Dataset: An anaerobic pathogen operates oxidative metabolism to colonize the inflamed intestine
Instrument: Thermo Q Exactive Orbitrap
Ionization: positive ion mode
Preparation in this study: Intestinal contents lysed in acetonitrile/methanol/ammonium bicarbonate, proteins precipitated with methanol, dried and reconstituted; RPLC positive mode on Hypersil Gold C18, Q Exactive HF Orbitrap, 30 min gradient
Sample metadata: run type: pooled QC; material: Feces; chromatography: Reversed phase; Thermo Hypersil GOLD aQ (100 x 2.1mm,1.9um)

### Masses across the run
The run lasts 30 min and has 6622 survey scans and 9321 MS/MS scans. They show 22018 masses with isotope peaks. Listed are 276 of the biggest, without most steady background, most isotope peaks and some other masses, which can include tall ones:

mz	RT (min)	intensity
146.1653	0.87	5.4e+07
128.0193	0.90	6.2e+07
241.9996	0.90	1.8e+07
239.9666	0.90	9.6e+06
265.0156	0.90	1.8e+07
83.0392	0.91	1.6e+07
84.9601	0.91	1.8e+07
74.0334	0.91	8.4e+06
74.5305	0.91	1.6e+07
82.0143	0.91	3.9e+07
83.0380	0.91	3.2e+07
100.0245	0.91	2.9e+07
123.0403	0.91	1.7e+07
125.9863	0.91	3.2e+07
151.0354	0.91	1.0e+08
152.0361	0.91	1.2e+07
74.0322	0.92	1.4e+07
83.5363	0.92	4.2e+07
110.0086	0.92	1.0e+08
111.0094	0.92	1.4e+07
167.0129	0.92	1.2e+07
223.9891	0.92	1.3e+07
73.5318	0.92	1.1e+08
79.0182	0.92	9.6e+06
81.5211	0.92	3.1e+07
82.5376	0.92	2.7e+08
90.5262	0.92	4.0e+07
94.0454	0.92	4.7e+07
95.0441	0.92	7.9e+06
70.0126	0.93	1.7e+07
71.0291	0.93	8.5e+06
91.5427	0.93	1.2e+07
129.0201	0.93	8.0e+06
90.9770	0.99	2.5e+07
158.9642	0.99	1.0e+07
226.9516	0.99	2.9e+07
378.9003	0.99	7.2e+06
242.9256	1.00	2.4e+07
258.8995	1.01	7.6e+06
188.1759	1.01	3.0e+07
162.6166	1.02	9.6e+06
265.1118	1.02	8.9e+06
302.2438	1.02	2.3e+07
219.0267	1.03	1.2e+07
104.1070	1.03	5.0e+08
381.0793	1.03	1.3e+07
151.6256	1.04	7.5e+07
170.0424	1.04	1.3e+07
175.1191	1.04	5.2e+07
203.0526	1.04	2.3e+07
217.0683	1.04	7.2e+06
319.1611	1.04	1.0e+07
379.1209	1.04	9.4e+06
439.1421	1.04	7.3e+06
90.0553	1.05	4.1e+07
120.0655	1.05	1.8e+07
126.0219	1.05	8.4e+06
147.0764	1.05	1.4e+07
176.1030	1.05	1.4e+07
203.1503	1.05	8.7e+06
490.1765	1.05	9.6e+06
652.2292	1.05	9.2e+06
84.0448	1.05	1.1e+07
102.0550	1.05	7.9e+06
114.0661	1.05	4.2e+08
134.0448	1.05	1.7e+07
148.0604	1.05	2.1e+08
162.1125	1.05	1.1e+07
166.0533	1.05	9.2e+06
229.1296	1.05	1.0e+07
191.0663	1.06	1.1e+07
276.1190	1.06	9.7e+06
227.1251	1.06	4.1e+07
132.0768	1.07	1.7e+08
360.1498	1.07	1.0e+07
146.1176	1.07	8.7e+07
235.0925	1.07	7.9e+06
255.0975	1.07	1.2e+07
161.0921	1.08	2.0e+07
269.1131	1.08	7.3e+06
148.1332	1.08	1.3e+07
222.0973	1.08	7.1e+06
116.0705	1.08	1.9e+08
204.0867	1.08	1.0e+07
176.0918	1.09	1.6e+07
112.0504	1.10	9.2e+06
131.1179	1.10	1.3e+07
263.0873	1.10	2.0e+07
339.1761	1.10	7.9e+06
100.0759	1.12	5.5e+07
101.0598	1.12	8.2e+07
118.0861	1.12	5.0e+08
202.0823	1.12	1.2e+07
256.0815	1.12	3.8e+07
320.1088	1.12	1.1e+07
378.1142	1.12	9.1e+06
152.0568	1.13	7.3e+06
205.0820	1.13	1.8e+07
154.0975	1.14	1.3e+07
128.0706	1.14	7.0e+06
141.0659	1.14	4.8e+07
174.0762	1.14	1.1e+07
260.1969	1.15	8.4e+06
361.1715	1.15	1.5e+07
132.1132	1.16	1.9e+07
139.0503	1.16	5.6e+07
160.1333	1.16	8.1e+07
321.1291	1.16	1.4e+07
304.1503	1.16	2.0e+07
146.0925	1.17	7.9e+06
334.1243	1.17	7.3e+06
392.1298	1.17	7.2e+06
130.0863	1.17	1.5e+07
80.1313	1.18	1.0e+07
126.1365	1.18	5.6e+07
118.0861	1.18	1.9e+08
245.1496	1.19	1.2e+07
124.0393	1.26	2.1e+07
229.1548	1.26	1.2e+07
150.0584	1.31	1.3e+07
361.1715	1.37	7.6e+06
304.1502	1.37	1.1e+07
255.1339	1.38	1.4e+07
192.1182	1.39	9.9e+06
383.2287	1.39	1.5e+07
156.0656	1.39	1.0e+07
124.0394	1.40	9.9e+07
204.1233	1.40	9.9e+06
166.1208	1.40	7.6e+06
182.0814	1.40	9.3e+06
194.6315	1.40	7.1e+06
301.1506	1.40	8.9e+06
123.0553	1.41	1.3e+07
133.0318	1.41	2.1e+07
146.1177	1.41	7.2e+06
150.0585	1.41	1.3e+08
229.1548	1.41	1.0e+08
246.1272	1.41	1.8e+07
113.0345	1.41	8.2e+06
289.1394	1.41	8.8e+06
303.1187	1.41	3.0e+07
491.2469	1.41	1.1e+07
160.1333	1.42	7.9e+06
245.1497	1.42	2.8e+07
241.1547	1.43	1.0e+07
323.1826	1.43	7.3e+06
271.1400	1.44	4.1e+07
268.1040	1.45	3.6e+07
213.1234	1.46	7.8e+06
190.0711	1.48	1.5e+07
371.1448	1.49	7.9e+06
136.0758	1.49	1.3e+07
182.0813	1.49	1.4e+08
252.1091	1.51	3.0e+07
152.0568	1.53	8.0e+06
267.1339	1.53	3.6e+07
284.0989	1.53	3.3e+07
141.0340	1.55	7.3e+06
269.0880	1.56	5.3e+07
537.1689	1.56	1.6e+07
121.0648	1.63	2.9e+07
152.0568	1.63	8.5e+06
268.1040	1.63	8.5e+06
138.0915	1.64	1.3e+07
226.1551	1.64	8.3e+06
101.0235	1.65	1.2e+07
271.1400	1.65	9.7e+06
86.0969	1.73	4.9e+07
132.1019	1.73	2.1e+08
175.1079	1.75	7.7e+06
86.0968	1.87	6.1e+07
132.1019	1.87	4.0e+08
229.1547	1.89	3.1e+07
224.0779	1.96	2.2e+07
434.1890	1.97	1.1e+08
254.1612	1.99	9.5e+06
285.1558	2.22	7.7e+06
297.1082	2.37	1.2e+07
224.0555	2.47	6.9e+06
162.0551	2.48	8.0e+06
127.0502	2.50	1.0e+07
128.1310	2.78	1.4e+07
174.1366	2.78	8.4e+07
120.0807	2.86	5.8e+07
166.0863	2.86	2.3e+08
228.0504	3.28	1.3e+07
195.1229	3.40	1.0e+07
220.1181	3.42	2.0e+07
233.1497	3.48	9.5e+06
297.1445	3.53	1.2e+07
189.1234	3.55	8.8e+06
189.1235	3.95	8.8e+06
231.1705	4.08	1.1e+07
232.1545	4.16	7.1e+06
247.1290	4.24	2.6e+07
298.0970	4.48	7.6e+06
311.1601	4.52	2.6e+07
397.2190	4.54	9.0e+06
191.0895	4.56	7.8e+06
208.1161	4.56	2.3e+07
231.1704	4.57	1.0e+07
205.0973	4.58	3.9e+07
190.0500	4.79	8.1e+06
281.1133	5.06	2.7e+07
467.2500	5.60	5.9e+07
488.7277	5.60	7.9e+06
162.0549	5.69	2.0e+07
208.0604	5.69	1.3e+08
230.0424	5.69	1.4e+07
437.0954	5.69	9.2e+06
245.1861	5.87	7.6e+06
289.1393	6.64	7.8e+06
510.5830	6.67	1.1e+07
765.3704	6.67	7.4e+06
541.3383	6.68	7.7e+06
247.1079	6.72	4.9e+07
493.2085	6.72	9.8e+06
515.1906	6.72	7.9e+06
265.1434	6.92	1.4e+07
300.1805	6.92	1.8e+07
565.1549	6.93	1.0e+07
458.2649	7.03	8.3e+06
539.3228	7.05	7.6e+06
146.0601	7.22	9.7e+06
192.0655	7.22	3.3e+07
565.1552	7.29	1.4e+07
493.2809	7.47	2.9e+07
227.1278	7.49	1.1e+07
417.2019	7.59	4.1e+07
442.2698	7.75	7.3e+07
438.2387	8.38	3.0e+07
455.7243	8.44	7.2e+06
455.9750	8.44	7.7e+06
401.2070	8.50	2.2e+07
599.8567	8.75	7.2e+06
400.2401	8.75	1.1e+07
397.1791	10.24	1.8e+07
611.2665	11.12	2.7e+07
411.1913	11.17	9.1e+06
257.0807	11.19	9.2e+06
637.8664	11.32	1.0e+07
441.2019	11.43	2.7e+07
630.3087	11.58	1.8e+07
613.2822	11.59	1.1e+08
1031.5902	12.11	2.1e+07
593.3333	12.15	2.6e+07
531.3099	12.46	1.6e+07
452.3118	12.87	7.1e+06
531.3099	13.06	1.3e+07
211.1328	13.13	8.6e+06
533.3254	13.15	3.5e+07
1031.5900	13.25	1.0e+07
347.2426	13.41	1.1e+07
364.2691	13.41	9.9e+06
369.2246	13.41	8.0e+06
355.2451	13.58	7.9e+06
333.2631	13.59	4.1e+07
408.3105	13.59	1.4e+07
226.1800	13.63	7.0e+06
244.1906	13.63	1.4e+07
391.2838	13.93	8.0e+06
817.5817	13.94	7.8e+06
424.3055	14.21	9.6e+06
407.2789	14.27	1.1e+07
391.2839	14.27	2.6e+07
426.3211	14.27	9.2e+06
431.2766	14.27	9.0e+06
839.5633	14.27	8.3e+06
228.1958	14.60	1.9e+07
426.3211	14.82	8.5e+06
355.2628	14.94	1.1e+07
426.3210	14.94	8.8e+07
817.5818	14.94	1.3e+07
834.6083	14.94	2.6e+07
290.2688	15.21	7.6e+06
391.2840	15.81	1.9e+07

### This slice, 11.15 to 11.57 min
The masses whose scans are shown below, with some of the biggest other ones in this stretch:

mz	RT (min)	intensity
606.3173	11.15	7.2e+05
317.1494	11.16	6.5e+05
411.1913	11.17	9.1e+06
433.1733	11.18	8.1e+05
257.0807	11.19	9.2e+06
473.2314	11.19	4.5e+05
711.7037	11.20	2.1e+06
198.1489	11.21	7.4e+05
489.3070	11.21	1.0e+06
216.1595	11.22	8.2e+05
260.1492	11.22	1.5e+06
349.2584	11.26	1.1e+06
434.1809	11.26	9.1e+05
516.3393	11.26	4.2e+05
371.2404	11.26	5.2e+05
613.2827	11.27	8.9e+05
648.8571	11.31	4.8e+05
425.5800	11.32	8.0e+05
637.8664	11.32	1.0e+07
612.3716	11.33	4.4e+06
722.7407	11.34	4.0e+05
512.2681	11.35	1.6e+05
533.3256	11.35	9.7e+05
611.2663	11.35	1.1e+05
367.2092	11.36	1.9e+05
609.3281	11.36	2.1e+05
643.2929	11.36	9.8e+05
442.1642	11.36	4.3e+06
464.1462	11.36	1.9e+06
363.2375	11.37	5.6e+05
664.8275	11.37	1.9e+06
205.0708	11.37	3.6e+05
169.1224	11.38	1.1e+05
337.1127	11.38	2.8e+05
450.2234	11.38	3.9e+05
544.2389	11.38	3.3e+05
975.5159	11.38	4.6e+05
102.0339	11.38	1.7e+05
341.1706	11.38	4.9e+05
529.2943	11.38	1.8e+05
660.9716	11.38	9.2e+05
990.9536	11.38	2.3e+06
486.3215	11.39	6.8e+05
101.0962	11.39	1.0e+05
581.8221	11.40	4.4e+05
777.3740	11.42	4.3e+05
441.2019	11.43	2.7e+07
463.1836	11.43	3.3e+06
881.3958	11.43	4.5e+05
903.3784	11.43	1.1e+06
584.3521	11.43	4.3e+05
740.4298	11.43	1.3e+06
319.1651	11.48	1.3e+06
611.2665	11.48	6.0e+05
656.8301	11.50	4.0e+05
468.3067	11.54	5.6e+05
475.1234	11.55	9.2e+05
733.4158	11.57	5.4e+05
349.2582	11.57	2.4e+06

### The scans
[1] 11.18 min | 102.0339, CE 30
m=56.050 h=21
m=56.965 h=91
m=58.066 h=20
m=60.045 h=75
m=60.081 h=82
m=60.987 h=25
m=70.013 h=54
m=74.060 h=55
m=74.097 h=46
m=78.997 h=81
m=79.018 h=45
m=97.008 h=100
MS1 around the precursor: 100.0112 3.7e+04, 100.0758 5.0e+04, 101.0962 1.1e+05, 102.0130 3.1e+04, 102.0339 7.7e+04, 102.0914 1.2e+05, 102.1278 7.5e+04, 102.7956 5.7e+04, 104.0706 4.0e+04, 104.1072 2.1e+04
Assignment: Unassigned. The spectrum may be mixed.

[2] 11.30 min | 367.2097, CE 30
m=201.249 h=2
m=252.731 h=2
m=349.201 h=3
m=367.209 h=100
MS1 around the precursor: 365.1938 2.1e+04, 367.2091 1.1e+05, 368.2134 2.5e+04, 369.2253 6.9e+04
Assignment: Best ion formula, uncertain: C18H32NaO6+. This scan alone may not settle the call.

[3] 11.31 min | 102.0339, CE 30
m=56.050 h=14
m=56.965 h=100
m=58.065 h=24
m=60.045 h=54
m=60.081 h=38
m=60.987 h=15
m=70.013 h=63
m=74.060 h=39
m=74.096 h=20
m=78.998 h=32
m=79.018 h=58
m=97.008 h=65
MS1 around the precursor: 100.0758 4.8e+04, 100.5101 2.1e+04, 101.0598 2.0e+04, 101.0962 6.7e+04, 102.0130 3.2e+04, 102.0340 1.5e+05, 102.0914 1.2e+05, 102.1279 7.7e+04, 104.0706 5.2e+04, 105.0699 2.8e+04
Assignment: Not annotated. The spectrum may be mixed.

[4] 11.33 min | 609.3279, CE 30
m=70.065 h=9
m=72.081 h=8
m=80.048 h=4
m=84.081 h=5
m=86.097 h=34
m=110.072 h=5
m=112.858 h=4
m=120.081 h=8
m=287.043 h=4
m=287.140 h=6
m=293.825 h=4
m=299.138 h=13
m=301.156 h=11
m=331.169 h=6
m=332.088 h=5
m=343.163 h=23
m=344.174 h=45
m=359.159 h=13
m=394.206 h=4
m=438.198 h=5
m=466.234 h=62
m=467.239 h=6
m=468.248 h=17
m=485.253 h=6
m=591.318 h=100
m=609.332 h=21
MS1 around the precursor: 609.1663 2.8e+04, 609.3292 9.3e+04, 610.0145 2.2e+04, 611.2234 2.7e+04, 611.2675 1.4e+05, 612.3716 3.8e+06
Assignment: Likely formula C33H44N4O7 ([M+H]+, ion C33H45N4O7+). Class: Tetrapyrroles and derivatives.

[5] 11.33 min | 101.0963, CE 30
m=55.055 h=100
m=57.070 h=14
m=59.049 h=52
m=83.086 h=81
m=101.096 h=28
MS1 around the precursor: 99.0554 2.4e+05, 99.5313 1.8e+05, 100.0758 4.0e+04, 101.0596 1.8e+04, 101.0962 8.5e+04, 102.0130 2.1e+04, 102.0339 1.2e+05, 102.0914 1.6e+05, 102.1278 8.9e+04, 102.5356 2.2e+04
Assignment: Likely formula C6H12O ([M+H]+, ion C6H13O+).

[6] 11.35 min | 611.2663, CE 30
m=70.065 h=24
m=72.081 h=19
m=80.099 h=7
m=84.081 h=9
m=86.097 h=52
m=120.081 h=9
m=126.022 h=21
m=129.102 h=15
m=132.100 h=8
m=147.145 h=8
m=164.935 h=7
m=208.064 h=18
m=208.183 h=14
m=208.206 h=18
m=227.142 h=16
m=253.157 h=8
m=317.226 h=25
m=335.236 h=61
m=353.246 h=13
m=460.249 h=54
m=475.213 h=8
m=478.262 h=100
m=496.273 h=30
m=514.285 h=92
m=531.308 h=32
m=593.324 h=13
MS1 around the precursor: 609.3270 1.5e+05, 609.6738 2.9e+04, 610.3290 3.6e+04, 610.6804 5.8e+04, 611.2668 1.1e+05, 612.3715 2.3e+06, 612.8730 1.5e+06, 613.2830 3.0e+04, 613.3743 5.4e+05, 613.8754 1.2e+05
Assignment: Likely formula C26H43NO10S2 ([M+NH4]+, ion C26H47N2O10S2+).
Candidates for C26H43NO10S2 [M+NH4]+, with the chance of each: CC(CCC(=O)NCCS(=O)(=O)O)C1CCC2C3C(=O)CC4CC(OS(=O)(=O)O)CCC4(C)C3CC(O)C12C (in silico): 11%; CC(CCC(=O)NCCS(=O)(=O)O)C1CCC2C3C(O)CC4CC(=O)CCC4(C)C3CC(OS(=O)(=O)O)C12C (in silico): 3%; not listed: 86%

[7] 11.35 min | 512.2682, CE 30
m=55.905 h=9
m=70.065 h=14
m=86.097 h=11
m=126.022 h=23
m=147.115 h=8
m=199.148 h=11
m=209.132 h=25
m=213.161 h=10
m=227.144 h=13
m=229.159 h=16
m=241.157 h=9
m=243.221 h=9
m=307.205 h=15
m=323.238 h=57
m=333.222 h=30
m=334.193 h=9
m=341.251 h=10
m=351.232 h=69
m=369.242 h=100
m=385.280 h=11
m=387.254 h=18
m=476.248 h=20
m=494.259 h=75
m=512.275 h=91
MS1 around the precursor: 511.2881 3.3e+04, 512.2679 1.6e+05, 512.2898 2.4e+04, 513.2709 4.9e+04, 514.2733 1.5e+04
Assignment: Losses from the precursor: H2O to 494.259, 2 H2O to 476.248. Fragments with one fitting formula: 86.097 C5H12N+, 70.065 C4H8N+.

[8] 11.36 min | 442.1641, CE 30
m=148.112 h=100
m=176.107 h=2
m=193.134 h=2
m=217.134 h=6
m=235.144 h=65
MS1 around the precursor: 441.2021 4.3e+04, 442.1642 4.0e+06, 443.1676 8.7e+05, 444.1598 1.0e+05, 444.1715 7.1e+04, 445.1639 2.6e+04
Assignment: Candidate ion formulas, none certain: C19H28N3O7S+ 0.85. The first would be C19H27N3O7S as [M+H]+. Fragments with one fitting formula: 148.112 C10H14N+.

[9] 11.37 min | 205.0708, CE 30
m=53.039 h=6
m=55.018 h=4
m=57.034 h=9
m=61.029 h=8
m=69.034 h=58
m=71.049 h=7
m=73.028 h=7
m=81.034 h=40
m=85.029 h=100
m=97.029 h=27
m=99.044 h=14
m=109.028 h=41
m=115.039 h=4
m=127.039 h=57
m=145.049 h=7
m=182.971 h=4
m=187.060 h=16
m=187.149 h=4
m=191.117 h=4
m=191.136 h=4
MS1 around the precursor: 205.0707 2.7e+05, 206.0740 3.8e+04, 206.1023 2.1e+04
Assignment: Ion formula C8H13O6+; adduct and structure open.

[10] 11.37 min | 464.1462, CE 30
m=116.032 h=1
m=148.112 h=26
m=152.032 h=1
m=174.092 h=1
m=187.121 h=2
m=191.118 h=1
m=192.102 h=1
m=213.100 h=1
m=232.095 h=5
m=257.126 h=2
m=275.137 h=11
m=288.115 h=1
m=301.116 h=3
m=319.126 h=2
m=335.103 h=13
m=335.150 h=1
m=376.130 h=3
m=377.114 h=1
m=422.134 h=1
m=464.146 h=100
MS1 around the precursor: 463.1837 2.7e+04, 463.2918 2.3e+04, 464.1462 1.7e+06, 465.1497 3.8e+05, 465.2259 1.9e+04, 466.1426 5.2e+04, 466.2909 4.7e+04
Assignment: Candidate ion formulas, none certain: C19H27N3NaO7S+ 0.82. The first would be C19H27N3O7S as [M+Na]+. Losses from the precursor: C5H7NO3 to 335.103. Fragments with one fitting formula: 148.112 C10H14N+.

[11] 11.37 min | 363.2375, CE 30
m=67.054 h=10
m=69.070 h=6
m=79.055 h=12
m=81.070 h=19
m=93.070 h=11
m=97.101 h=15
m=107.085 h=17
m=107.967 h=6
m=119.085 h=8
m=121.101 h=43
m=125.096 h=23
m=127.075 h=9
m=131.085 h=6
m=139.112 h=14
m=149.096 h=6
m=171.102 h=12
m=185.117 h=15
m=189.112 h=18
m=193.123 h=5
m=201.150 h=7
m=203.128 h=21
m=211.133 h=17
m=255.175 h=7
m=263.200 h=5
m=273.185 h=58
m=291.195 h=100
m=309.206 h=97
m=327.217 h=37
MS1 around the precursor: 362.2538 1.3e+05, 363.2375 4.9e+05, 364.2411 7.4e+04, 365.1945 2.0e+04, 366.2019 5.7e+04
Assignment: Likely formula C18H34O7 ([M+H]+, ion C18H35O7+).

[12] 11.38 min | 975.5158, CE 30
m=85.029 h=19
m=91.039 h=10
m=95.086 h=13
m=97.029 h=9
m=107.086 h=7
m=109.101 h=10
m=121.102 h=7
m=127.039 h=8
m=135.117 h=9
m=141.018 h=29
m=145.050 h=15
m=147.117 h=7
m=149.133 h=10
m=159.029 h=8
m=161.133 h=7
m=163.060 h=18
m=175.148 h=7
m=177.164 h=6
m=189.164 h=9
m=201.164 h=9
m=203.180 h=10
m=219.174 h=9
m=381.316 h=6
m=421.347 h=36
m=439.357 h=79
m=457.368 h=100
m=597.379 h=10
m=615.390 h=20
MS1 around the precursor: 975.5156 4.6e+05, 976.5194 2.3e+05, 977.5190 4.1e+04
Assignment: Likely formula C48H78O20 ([M+H]+, ion C48H79O20+).

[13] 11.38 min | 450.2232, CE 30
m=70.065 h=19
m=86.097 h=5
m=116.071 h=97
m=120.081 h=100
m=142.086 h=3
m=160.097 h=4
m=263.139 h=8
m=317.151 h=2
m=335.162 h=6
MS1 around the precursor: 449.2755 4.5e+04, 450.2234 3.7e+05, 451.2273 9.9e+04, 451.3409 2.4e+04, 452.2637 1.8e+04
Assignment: Likely formula C22H31N3O7 ([M+H]+, ion C22H32N3O7+).

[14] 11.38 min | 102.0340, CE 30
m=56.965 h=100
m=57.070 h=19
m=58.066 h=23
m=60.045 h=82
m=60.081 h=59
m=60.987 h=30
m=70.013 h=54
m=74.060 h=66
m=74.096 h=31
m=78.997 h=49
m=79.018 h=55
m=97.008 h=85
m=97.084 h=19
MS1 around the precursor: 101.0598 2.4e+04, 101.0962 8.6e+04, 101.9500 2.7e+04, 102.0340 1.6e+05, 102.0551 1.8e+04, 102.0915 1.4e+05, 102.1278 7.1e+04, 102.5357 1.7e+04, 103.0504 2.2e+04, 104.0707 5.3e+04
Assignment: Not annotated. The spectrum may be mixed.

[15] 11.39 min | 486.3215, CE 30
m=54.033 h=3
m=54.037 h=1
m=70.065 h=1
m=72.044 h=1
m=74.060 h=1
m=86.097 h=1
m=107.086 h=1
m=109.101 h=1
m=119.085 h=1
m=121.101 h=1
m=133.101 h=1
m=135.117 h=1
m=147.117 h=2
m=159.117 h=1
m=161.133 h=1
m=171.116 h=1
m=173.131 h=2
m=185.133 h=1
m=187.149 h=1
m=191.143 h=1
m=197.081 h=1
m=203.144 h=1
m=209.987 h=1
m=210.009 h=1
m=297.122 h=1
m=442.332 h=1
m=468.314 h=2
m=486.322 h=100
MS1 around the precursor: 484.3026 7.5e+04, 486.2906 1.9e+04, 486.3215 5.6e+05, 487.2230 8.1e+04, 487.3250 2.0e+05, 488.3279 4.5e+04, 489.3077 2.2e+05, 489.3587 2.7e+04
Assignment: Likely formula C29H43NO5 ([M+H]+, ion C29H44NO5+).

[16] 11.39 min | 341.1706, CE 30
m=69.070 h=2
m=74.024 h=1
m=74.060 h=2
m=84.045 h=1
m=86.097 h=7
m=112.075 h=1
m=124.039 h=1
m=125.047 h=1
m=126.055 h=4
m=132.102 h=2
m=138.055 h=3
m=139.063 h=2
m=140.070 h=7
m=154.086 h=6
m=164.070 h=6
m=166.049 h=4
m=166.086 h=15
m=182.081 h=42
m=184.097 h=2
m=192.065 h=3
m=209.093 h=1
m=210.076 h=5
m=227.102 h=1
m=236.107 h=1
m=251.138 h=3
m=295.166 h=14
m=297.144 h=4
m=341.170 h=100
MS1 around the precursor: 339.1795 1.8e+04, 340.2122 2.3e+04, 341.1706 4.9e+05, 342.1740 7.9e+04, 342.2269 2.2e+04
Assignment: Ion formula C16H25N2O6+; adduct and structure open. Class: Carboxylic acids and derivatives.

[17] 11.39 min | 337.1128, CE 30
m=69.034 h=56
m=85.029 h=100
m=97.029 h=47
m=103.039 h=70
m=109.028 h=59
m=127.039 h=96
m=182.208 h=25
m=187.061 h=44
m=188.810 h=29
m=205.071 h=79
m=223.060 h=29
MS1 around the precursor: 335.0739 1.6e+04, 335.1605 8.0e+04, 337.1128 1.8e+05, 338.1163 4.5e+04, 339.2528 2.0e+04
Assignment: Best ion formula, uncertain: C13H21O10+.

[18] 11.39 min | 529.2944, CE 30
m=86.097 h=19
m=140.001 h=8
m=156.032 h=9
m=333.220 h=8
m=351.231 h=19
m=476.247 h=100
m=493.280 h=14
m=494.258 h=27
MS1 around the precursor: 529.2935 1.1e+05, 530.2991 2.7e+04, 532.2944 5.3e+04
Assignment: Ion formula C26H45N2O7S+; adduct and structure open. Another ion of the same compound would help confirm this.

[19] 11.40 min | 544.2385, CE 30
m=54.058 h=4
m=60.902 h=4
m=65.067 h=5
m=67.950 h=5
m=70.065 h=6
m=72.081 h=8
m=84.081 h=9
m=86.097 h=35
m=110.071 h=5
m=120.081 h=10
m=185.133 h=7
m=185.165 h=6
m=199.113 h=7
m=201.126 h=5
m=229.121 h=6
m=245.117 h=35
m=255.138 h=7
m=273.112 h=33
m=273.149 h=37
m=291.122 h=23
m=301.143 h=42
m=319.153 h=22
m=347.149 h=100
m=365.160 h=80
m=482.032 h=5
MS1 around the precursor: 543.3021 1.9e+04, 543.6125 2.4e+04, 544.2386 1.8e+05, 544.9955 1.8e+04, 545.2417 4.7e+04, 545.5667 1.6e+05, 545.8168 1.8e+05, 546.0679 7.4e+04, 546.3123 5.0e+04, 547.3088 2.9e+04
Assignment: Ion formula C25H38NO12+; adduct and structure open.

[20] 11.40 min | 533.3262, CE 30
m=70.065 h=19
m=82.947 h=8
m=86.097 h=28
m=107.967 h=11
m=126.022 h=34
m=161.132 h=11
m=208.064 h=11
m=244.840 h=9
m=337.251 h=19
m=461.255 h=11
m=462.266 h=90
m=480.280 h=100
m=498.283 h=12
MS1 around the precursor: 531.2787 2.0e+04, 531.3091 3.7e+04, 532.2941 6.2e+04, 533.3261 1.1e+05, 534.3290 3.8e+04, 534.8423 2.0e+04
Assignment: Tentatively taurohyocholic acid, CC(CCC(=O)NCCS(=O)(=O)O)C1CCC2C3C(O)C(O)C4CC(O)CCC4(C)C3CCC12C or a related isomer (C26H45NO7S, [M+NH4]+). Class: Steroids and steroid derivatives.
Candidates for C26H45NO7S [M+NH4]+, with the chance of each: taurohyocholic acid, CC(CCC(=O)NCCS(=O)(=O)O)C1CCC2C3C(O)C(O)C4CC(O)CCC4(C)C3CCC12C: 13%; CC(CCC(=O)NCCS(=O)(=O)O)C1CCC2C3(O)CCC4CC(O)CCC4(C)C3CC(O)C12C: 9%; not listed: 78%

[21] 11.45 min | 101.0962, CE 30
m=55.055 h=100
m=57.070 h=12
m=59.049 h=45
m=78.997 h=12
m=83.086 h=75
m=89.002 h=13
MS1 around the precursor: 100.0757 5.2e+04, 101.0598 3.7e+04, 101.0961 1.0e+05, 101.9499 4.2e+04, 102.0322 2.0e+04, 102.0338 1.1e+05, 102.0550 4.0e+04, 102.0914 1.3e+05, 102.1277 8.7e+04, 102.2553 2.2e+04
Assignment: Likely formula C6H12O ([M+H]+, ion C6H13O+).
Candidates for C6H12O [M+H]+, with the chance of each: Ethyl isopropyl ketone, CCC(=O)C(C)C: 12%; Methyl isobutyl ketone, CC(=O)CC(C)C: 3%; not listed: 85%

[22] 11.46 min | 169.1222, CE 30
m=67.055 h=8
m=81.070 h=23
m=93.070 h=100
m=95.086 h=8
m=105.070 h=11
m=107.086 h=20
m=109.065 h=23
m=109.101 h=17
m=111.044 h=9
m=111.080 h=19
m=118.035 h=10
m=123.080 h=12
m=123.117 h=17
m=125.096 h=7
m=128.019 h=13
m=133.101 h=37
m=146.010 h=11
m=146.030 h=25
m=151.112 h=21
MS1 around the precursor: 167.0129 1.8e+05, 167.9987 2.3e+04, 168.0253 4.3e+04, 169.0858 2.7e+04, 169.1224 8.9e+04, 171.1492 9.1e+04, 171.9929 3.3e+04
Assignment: Likely formula C10H16O2 ([M+H]+, ion C10H17O2+). Class: Lactones.

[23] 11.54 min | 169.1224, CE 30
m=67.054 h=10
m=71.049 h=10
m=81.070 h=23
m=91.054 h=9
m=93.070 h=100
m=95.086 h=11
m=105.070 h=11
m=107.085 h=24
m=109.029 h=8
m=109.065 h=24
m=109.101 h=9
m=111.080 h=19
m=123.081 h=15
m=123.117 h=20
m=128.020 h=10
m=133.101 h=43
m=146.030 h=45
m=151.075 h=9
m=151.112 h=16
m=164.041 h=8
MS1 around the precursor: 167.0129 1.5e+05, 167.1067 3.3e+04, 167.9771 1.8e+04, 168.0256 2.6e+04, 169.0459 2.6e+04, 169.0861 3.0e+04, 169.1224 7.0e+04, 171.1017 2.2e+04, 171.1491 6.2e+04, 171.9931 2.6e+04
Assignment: Likely formula C10H16O2 ([M+H]+, ion C10H17O2+). Class: Lactones.

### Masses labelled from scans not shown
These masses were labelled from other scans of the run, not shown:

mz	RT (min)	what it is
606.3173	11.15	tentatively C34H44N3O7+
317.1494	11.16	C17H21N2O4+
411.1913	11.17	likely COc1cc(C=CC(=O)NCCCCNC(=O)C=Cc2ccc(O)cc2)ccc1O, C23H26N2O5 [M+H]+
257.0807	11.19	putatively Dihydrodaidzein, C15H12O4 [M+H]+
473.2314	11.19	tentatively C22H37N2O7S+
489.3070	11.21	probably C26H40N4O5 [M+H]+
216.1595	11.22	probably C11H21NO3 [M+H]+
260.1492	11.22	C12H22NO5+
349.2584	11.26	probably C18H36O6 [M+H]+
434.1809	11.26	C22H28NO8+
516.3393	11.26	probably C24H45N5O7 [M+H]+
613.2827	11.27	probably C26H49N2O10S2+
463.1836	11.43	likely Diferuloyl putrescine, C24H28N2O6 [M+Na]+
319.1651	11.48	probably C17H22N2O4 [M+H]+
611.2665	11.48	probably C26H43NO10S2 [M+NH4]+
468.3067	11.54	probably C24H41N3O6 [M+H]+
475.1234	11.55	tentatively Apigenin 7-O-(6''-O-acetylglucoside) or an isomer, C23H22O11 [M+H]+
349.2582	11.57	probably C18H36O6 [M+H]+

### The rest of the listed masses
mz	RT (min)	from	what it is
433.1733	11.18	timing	probably [M+Na]+ of the molecule that gives 411.1913 (C23H26N2O5)
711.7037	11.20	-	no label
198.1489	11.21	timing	probably [M+H-H2O]+ of the molecule that gives 216.1595 (C11H21NO3)
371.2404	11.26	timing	probably [M+Na]+ of the molecule that gives 349.2584 (C18H36O6)
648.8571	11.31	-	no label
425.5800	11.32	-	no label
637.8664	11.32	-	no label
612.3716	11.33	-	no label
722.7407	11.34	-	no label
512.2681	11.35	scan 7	no label
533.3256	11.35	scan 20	tentatively taurohyocholic acid or an isomer, C26H45NO7S [M+NH4]+
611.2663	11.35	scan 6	probably C26H43NO10S2 [M+NH4]+
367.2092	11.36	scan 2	tentatively C18H32NaO6+
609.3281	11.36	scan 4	probably C33H44N4O7 [M+H]+
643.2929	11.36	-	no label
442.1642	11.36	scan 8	no label
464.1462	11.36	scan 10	no label
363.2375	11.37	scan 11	probably C18H34O7 [M+H]+
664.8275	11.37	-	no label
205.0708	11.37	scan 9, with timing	C8H13O6+, probably an in-source fragment of the molecule that gives 337.1127 (tentatively C13H21O10+)
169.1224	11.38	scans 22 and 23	probably C10H16O2 [M+H]+
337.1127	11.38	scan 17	tentatively C13H21O10+
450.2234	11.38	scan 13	probably C22H31N3O7 [M+H]+
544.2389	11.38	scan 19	C25H38NO12+
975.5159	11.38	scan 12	probably C48H78O20 [M+H]+
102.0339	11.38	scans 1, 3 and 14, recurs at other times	no label (perhaps background, or a peak's tail)
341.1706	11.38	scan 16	C16H25N2O6+
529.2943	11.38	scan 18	probably C26H45N2O7S+
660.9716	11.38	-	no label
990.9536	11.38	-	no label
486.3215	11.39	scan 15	probably C29H43NO5 [M+H]+
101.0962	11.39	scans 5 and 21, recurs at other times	probably C6H12O [M+H]+ (perhaps background, or a peak's tail)
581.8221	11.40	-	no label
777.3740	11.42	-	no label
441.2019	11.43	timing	probably [M+H]+ of the molecule that gives 463.1836 (likely Diferuloyl putrescine)
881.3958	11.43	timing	probably [2M+H]+ of the molecule that gives 463.1836 (likely Diferuloyl putrescine)
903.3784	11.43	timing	probably [2M+Na]+ of the molecule that gives 463.1836 (likely Diferuloyl putrescine)
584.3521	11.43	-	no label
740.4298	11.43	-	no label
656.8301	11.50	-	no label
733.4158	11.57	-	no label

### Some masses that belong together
- At 11.17 min, 2 masses probably come from one molecule, likely COc1cc(C=CC(=O)NCCCCNC(=O)C=Cc2ccc(O)cc2)ccc1O (C23H26N2O5): 411.1913 [M+H]+ and 433.1733 [M+Na]+.
- At 11.22 min, 2 masses probably come from one molecule, C11H21NO3: 216.1595 [M+H]+ and 198.1489 [M+H-H2O]+.
- At 11.26 min, 2 masses probably come from one molecule, C18H36O6: 349.2584 [M+H]+ and 371.2404 [M+Na]+.
- At 11.43 min, 4 masses probably come from one molecule, likely Diferuloyl putrescine (C24H28N2O6): 463.1836 [M+Na]+, 441.2019 [M+H]+, 881.3958 [2M+H]+ and 903.3784 [2M+Na]+.